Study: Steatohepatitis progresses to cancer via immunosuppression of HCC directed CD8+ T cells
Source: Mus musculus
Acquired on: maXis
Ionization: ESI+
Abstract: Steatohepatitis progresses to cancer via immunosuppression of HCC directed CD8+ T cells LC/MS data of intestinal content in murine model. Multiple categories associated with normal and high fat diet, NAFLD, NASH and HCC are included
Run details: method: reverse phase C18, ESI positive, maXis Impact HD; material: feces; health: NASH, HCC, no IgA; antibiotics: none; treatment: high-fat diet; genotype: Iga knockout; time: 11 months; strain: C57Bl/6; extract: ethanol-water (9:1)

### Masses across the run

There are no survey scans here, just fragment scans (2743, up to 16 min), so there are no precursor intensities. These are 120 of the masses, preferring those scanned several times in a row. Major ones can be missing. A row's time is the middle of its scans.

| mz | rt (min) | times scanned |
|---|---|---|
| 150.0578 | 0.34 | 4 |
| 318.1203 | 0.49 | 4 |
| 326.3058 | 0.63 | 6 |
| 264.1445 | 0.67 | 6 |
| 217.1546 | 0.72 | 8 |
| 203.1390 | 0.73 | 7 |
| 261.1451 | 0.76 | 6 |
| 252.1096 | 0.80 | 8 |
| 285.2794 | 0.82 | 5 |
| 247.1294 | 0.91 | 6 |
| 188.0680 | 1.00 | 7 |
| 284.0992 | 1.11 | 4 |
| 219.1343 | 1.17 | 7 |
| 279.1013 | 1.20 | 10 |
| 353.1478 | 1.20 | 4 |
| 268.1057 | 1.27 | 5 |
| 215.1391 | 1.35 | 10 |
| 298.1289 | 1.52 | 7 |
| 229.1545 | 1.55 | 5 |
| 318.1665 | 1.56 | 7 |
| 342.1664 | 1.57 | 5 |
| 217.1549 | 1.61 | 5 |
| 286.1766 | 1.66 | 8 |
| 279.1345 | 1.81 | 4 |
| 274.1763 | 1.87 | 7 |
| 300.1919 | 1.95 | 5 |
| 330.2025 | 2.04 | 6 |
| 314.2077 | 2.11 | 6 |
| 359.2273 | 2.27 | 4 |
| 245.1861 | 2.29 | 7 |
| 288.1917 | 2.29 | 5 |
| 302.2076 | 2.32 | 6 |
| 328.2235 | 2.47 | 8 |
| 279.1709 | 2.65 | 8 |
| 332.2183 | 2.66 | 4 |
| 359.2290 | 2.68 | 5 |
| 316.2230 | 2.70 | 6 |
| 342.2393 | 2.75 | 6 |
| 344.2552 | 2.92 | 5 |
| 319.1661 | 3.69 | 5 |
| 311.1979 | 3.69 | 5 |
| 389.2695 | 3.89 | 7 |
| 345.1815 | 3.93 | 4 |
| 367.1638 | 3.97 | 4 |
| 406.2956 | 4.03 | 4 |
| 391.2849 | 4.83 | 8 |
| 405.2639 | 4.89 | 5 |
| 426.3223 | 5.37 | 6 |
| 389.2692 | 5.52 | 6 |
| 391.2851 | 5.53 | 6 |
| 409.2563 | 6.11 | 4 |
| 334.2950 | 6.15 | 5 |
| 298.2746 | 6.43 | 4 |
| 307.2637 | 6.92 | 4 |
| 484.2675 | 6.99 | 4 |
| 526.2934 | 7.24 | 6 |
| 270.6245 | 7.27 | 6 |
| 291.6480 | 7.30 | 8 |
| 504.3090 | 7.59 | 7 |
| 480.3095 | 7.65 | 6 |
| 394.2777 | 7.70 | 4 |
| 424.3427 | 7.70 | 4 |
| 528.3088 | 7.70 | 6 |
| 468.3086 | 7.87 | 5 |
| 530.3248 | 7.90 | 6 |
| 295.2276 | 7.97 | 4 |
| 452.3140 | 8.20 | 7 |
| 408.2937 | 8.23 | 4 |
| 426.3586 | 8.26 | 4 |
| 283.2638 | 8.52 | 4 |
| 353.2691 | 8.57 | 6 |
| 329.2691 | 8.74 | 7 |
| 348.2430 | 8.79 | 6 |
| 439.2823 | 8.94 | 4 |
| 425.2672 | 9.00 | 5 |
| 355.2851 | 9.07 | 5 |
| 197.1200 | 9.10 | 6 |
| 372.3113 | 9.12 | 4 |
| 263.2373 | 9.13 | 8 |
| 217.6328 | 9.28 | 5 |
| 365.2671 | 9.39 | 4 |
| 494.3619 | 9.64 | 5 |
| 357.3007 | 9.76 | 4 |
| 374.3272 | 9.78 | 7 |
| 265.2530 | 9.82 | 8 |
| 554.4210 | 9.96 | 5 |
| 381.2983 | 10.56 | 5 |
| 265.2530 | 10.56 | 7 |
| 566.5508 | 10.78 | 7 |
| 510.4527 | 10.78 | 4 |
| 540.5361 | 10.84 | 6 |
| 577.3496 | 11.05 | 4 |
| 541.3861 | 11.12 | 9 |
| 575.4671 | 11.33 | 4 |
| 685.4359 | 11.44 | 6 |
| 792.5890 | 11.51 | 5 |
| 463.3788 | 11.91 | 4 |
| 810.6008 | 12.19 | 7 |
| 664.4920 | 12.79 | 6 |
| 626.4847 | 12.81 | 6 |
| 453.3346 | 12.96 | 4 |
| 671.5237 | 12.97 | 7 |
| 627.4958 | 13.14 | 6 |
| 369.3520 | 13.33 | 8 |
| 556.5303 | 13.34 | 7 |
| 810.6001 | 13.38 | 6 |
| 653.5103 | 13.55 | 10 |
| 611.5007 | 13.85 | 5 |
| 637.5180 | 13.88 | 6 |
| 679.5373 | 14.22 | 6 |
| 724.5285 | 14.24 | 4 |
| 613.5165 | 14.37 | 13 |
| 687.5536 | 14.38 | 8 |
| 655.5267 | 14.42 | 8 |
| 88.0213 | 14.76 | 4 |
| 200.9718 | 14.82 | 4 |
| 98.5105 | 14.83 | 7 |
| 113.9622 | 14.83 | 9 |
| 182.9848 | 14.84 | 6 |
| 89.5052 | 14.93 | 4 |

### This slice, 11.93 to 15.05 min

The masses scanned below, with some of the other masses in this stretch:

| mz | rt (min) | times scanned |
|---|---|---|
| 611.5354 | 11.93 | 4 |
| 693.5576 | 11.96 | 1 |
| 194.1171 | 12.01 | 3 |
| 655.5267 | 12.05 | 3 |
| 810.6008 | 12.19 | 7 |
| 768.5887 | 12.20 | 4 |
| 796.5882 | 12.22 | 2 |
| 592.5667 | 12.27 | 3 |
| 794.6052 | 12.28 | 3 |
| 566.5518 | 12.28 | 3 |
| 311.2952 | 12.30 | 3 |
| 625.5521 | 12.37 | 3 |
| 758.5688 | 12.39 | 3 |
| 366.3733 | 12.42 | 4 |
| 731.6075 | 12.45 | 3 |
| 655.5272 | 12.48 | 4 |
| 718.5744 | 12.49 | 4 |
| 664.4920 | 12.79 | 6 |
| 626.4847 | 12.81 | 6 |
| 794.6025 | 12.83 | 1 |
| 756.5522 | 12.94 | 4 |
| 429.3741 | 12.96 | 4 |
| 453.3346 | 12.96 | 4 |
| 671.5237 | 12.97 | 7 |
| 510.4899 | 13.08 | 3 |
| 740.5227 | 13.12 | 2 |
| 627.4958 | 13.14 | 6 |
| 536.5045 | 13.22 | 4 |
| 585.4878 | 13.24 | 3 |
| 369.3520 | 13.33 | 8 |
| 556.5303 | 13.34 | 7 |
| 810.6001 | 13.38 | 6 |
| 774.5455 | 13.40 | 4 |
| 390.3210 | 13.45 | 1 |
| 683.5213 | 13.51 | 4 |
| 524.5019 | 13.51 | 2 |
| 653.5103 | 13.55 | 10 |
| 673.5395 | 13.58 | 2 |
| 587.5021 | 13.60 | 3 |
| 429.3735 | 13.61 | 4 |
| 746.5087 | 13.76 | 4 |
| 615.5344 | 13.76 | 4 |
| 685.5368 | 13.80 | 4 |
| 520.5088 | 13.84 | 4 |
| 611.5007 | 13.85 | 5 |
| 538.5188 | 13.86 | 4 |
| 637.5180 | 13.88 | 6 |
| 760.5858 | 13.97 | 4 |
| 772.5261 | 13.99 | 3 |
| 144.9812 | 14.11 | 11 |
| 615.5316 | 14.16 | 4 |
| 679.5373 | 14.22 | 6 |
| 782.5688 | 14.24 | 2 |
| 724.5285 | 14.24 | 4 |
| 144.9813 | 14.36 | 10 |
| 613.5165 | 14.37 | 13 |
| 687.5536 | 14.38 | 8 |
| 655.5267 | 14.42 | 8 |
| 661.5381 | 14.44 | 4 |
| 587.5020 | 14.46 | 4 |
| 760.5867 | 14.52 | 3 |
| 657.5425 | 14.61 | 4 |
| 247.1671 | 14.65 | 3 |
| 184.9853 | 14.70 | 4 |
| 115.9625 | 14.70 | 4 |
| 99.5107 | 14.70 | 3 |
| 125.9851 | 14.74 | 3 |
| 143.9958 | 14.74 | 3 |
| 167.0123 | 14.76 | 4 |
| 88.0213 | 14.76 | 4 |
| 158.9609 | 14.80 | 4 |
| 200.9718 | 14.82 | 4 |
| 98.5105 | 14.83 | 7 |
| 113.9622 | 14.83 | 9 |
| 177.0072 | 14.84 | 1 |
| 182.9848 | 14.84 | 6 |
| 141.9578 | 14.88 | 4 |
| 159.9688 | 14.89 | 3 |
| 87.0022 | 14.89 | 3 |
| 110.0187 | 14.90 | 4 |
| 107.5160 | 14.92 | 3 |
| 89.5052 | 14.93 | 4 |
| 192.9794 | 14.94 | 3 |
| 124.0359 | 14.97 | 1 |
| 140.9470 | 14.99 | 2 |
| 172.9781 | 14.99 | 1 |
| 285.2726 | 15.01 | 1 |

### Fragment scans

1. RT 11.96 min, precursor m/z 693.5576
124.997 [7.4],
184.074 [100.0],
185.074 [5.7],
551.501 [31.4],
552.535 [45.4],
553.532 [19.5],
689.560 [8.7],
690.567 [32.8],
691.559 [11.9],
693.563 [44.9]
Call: Best ion formula, uncertain: C37H78N2O7P+. Estimated probability 0.53.
Annotated peaks: 124.997 C4HN2O3+ | 551.501 C35H67O4+ | 552.535 C35H70NO3+ loss of C2H8NO4P

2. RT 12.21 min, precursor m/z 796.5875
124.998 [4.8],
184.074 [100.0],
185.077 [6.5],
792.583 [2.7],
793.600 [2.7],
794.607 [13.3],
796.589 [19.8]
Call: Ion formula C45H83NO8P+; adduct and structure open. Estimated probability 0.97. Class: Glycerophospholipids. This scan alone may not settle the call.
Annotated peaks: 184.074 C5H15NO4P+ | 796.589 C45H83NO8P+ precursor

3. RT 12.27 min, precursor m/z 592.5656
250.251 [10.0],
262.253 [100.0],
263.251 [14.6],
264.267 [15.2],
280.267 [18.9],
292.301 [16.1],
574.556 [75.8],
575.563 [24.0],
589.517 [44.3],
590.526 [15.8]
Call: A weak lead: Cer 38:2;O2, C38H73NO3, [M+H]+. Estimated probability 0.55.
Annotated peaks: 250.251 C17H32N+ | 262.253 C18H32N+ | 264.267 C18H34N+ | 574.556 C38H72NO2+ loss of H2O

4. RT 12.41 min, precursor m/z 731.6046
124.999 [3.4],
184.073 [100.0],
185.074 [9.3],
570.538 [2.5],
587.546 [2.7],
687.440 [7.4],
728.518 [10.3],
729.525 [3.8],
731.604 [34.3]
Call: sphingomyelin; SM 36:1;O2; C41H83N2O6P; [M+H]+.
Annotated peaks: 184.073 C5H15NO4P+ | 731.604 C41H84N2O6P+ precursor

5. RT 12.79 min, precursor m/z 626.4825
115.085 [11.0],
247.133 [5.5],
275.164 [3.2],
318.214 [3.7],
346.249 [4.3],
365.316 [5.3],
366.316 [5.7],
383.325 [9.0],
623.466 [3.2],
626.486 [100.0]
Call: No annotation.

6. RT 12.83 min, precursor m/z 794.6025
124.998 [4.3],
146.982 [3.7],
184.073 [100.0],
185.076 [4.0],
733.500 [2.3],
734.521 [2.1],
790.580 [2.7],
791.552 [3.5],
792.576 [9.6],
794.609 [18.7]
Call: Best ion formula, uncertain: C46H85NO7P+. Estimated probability 0.63. Class: Glycerophospholipids.
Annotated peaks: 184.073 C5H15NO4P+ | 794.609 C46H85NO7P+ precursor

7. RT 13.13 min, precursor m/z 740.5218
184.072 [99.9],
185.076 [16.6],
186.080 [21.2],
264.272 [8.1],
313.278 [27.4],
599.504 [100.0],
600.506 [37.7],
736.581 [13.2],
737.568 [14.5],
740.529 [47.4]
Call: Ion formula C41H75NO8P+; adduct and structure open. Estimated probability 0.96. Class: Glycerophospholipids. This scan alone may not settle the call.
Annotated peaks: 184.072 C5H15NO4P+ | 599.504 C39H67O4+ loss of C2H8NO4P

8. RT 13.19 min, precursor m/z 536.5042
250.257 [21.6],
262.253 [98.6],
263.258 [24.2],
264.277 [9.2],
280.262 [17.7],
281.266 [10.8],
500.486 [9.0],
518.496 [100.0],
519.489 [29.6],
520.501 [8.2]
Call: Ion formula C34H66NO3+; adduct and structure open. This scan alone may not settle the call.

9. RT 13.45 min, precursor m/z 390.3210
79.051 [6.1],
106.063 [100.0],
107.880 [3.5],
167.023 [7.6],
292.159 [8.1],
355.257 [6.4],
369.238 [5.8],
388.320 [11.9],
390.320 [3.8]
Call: Tentative formulas, best first: C21H44NO5+, score 0.13.

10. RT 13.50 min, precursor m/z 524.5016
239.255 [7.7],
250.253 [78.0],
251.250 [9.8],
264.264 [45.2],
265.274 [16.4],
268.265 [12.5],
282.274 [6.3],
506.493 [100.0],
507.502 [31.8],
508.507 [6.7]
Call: Ion C33H66NO3+, likely [M+H]+ of C33H65NO3; structure open. This scan alone may not settle the call. Estimated probability 0.78.
Annotated peaks: 250.253 C17H32N+ | 506.493 C33H64NO2+ loss of H2O

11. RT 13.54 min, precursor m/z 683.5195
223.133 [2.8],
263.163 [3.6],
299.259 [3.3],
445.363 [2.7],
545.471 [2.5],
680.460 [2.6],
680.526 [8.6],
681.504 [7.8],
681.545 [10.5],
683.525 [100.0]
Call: No confident match or formula.

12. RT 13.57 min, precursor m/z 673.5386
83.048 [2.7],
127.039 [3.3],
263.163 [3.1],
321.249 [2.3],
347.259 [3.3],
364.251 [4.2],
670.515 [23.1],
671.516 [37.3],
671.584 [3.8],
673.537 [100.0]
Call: Best ion formula, uncertain: C42H73O6+. This scan alone may not settle the call.

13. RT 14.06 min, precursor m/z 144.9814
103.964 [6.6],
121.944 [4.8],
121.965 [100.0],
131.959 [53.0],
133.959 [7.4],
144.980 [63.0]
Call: Reads as inorganic or metal-containing ion. Estimated probability 0.80.

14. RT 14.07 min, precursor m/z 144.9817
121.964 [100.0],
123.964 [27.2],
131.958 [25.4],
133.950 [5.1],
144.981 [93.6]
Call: Reads as inorganic or metal-containing ion. Estimated probability 0.80.

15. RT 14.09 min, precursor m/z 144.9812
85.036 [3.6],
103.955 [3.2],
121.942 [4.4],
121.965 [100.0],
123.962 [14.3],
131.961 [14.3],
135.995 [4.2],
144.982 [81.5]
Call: Reads as inorganic or metal-containing ion. Estimated probability 0.80.

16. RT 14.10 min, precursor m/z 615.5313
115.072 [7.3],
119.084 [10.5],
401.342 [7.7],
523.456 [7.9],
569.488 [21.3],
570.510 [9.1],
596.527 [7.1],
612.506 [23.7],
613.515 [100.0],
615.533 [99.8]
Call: Tentative formulas, best first: C35H71N2O6+, score 0.35. Precursor loses C2H6O to 569.488.

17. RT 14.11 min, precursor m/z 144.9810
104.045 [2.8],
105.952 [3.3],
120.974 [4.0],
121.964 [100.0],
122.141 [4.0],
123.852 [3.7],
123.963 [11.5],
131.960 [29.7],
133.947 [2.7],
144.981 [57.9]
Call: Reads as inorganic or metal-containing ion. Estimated probability 0.80.

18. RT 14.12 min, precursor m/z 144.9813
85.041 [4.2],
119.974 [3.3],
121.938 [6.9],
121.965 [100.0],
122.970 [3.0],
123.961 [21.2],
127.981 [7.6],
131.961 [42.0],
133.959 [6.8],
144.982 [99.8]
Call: Reads as inorganic or metal-containing ion. Estimated probability 0.80.

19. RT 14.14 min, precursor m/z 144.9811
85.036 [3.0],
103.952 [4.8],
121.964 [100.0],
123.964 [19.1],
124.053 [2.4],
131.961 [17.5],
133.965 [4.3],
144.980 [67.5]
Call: Reads as inorganic or metal-containing ion. Estimated probability 0.80.

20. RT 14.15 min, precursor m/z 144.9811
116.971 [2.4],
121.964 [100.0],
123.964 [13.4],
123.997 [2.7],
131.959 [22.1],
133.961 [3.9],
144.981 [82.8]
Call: Reads as inorganic or metal-containing ion. Estimated probability 0.80.

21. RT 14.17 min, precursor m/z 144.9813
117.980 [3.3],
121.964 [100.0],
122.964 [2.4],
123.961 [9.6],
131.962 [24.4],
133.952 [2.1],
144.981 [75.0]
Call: Reads as inorganic or metal-containing ion. Estimated probability 0.80.

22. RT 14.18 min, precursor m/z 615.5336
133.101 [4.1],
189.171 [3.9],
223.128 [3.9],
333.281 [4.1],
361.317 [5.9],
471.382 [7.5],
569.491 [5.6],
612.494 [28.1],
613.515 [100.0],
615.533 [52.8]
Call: Best ion formula, uncertain: C40H71O4+. This scan alone may not settle the call.

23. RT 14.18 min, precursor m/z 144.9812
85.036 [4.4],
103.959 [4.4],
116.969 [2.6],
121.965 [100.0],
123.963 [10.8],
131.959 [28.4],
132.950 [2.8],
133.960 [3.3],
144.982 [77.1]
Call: Reads as inorganic or metal-containing ion. Estimated probability 0.80.

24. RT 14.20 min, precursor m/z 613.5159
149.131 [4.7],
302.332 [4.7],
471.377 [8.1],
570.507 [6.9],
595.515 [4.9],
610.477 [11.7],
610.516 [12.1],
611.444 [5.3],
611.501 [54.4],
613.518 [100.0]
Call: Best ion formula, uncertain: C38H70NaO4+. This scan alone may not settle the call.

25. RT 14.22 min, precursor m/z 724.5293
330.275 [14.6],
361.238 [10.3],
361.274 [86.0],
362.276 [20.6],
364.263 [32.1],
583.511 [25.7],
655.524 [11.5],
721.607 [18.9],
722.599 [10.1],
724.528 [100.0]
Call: Ion C41H75NO7P+, likely [M+H]+ of C41H74NO7P; structure open.

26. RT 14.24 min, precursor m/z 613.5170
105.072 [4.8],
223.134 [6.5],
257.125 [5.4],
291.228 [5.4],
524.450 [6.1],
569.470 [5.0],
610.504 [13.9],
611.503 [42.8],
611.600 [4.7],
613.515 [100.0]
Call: Best ion formula, uncertain: C40H69O4+. This scan alone may not settle the call.

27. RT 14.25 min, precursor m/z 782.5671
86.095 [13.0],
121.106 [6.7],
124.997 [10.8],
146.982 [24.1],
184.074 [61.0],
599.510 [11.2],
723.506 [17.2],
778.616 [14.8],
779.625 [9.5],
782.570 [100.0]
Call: Small ions: 86.095 C5H12N+.

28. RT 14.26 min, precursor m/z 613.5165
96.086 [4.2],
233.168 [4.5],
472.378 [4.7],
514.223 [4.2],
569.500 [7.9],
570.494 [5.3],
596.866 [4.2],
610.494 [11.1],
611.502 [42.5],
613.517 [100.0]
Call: Best ion formula, uncertain: C40H69O4+. This scan alone may not settle the call.

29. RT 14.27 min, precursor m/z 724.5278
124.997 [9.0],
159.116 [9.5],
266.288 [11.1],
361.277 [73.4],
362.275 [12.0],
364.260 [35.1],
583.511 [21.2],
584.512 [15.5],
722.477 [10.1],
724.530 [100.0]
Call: Ion formula C41H75NO7P+; adduct and structure open.

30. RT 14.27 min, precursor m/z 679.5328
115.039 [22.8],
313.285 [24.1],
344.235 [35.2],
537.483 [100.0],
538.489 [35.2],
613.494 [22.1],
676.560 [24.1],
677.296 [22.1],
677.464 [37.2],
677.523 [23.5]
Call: Small ions: 115.039 C5H7O3+.

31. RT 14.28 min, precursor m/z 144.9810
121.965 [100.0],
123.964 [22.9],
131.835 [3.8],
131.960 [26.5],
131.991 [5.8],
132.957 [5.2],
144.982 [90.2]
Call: Reads as inorganic or metal-containing ion. Estimated probability 0.80.

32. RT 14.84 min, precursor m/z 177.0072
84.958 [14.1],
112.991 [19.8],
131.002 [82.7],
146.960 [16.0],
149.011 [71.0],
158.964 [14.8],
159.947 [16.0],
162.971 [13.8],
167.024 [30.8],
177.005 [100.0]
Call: Reads as metal adduct ion. This scan alone may not settle the call. Estimated probability 0.95.

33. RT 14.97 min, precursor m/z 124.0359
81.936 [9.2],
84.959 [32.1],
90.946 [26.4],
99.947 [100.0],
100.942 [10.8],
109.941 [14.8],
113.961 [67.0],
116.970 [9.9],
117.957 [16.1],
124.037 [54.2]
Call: Reads as inorganic or metal-containing ion. Estimated probability 0.80.

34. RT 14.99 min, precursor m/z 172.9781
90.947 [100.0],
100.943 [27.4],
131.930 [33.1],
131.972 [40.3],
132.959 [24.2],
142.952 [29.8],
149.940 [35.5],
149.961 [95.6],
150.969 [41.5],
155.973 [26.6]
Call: Reads as inorganic or metal-containing ion. Estimated probability 0.65.

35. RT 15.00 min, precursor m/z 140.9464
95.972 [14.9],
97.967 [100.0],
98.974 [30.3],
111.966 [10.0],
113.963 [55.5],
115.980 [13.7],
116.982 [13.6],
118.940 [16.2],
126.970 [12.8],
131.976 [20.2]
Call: Reads as inorganic or metal-containing ion. Estimated probability 0.80.

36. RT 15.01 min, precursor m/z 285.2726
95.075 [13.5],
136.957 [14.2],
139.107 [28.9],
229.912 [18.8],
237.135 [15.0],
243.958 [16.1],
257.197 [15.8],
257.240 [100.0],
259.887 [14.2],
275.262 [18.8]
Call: Precursor loses C2H4 to 257.240.

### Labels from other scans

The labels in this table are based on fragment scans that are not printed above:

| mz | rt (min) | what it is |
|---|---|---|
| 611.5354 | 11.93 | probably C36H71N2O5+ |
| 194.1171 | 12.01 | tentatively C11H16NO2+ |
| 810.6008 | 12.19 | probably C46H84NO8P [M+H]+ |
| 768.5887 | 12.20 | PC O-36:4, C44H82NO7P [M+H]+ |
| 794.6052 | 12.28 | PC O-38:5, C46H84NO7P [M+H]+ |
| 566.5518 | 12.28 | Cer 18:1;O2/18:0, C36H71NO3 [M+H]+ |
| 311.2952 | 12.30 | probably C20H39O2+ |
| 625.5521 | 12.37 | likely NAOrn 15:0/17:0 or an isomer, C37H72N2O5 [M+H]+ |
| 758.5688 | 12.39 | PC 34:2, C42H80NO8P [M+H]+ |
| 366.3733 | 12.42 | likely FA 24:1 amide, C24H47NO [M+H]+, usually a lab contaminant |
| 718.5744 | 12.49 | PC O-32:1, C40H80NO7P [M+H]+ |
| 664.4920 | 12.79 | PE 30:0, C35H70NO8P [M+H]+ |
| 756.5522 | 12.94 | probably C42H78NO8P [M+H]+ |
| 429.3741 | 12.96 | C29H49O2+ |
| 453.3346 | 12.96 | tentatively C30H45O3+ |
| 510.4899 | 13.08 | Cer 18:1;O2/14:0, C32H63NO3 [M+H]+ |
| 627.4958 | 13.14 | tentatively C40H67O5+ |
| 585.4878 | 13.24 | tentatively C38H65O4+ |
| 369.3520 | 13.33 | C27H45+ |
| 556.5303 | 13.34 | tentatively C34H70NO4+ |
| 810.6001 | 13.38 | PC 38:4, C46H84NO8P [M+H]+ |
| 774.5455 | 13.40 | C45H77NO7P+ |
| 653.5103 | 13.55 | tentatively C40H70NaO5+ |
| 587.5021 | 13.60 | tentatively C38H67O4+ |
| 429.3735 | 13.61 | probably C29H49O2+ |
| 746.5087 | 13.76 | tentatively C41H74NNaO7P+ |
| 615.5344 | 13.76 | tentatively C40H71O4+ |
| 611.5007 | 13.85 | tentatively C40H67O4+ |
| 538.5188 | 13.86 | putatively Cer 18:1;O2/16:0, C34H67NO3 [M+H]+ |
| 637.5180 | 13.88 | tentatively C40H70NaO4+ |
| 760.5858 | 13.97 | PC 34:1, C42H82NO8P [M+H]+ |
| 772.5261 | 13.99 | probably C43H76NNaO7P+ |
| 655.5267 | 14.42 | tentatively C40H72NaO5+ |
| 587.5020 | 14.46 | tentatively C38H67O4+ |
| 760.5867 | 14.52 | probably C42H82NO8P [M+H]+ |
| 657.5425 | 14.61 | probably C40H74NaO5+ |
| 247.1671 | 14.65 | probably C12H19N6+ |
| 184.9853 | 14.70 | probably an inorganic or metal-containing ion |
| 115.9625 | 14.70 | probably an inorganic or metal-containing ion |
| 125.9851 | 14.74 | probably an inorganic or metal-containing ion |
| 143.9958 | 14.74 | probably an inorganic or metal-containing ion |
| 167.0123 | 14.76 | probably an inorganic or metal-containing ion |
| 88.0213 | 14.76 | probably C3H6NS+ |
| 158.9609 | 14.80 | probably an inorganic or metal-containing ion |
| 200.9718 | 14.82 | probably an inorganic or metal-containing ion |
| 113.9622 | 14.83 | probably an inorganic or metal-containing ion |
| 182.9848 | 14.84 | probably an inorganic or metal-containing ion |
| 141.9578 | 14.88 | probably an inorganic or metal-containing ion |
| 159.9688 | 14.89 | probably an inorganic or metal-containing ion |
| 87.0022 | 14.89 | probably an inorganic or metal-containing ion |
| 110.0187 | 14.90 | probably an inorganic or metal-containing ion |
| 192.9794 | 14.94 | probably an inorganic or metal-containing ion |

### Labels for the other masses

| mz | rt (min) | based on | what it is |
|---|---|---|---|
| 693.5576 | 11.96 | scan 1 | tentatively C37H78N2O7P+ |
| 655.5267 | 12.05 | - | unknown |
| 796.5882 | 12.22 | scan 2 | probably C45H83NO8P+ |
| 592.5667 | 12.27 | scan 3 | tentatively Cer 38:2;O2, C38H73NO3 [M+H]+ |
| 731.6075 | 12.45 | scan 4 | SM 36:1;O2, C41H83N2O6P [M+H]+ |
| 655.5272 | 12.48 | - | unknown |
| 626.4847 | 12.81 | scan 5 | unknown |
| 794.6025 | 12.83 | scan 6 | tentatively C46H85NO7P+ |
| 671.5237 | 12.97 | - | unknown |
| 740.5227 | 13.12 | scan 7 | probably C41H75NO8P+ |
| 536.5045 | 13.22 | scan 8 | probably C34H66NO3+ |
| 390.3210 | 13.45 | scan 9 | unknown |
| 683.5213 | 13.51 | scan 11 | unknown |
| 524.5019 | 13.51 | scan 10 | probably C33H65NO3 [M+H]+ |
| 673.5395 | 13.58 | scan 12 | tentatively C42H73O6+ |
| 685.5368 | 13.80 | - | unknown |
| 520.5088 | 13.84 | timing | probably [M+H-H2O]+ of the molecule that gives 538.5188 (putatively Cer 18:1;O2/16:0) |
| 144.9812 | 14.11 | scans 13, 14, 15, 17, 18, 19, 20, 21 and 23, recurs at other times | probably an inorganic or metal-containing ion (perhaps background, or a peak's tail) |
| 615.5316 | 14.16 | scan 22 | tentatively C40H71O4+ |
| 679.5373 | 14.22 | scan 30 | unknown |
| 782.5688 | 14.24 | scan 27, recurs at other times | unknown (perhaps background, or a peak's tail) |
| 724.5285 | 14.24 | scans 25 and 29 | probably C41H74NO7P [M+H]+ |
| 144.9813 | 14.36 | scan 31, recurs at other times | probably an inorganic or metal-containing ion (perhaps background, or a peak's tail) |
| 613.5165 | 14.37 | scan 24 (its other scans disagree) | tentatively C38H70NaO4+ |
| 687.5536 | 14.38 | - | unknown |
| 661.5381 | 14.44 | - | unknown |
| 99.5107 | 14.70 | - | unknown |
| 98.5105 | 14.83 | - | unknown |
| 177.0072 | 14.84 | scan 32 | probably a metal adduct ion |
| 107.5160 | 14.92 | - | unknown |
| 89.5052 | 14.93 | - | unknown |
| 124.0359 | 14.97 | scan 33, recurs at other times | probably an inorganic or metal-containing ion (perhaps background, or a peak's tail) |
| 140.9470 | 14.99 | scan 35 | probably an inorganic or metal-containing ion |
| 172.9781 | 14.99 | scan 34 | probably an inorganic or metal-containing ion |
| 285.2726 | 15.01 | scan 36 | unknown |

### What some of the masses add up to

- At 13.86 min, 2 masses probably come from one molecule, putatively Cer 18:1;O2/16:0 (C34H67NO3): 538.5188 [M+H]+ and 520.5088 [M+H-H2O]+.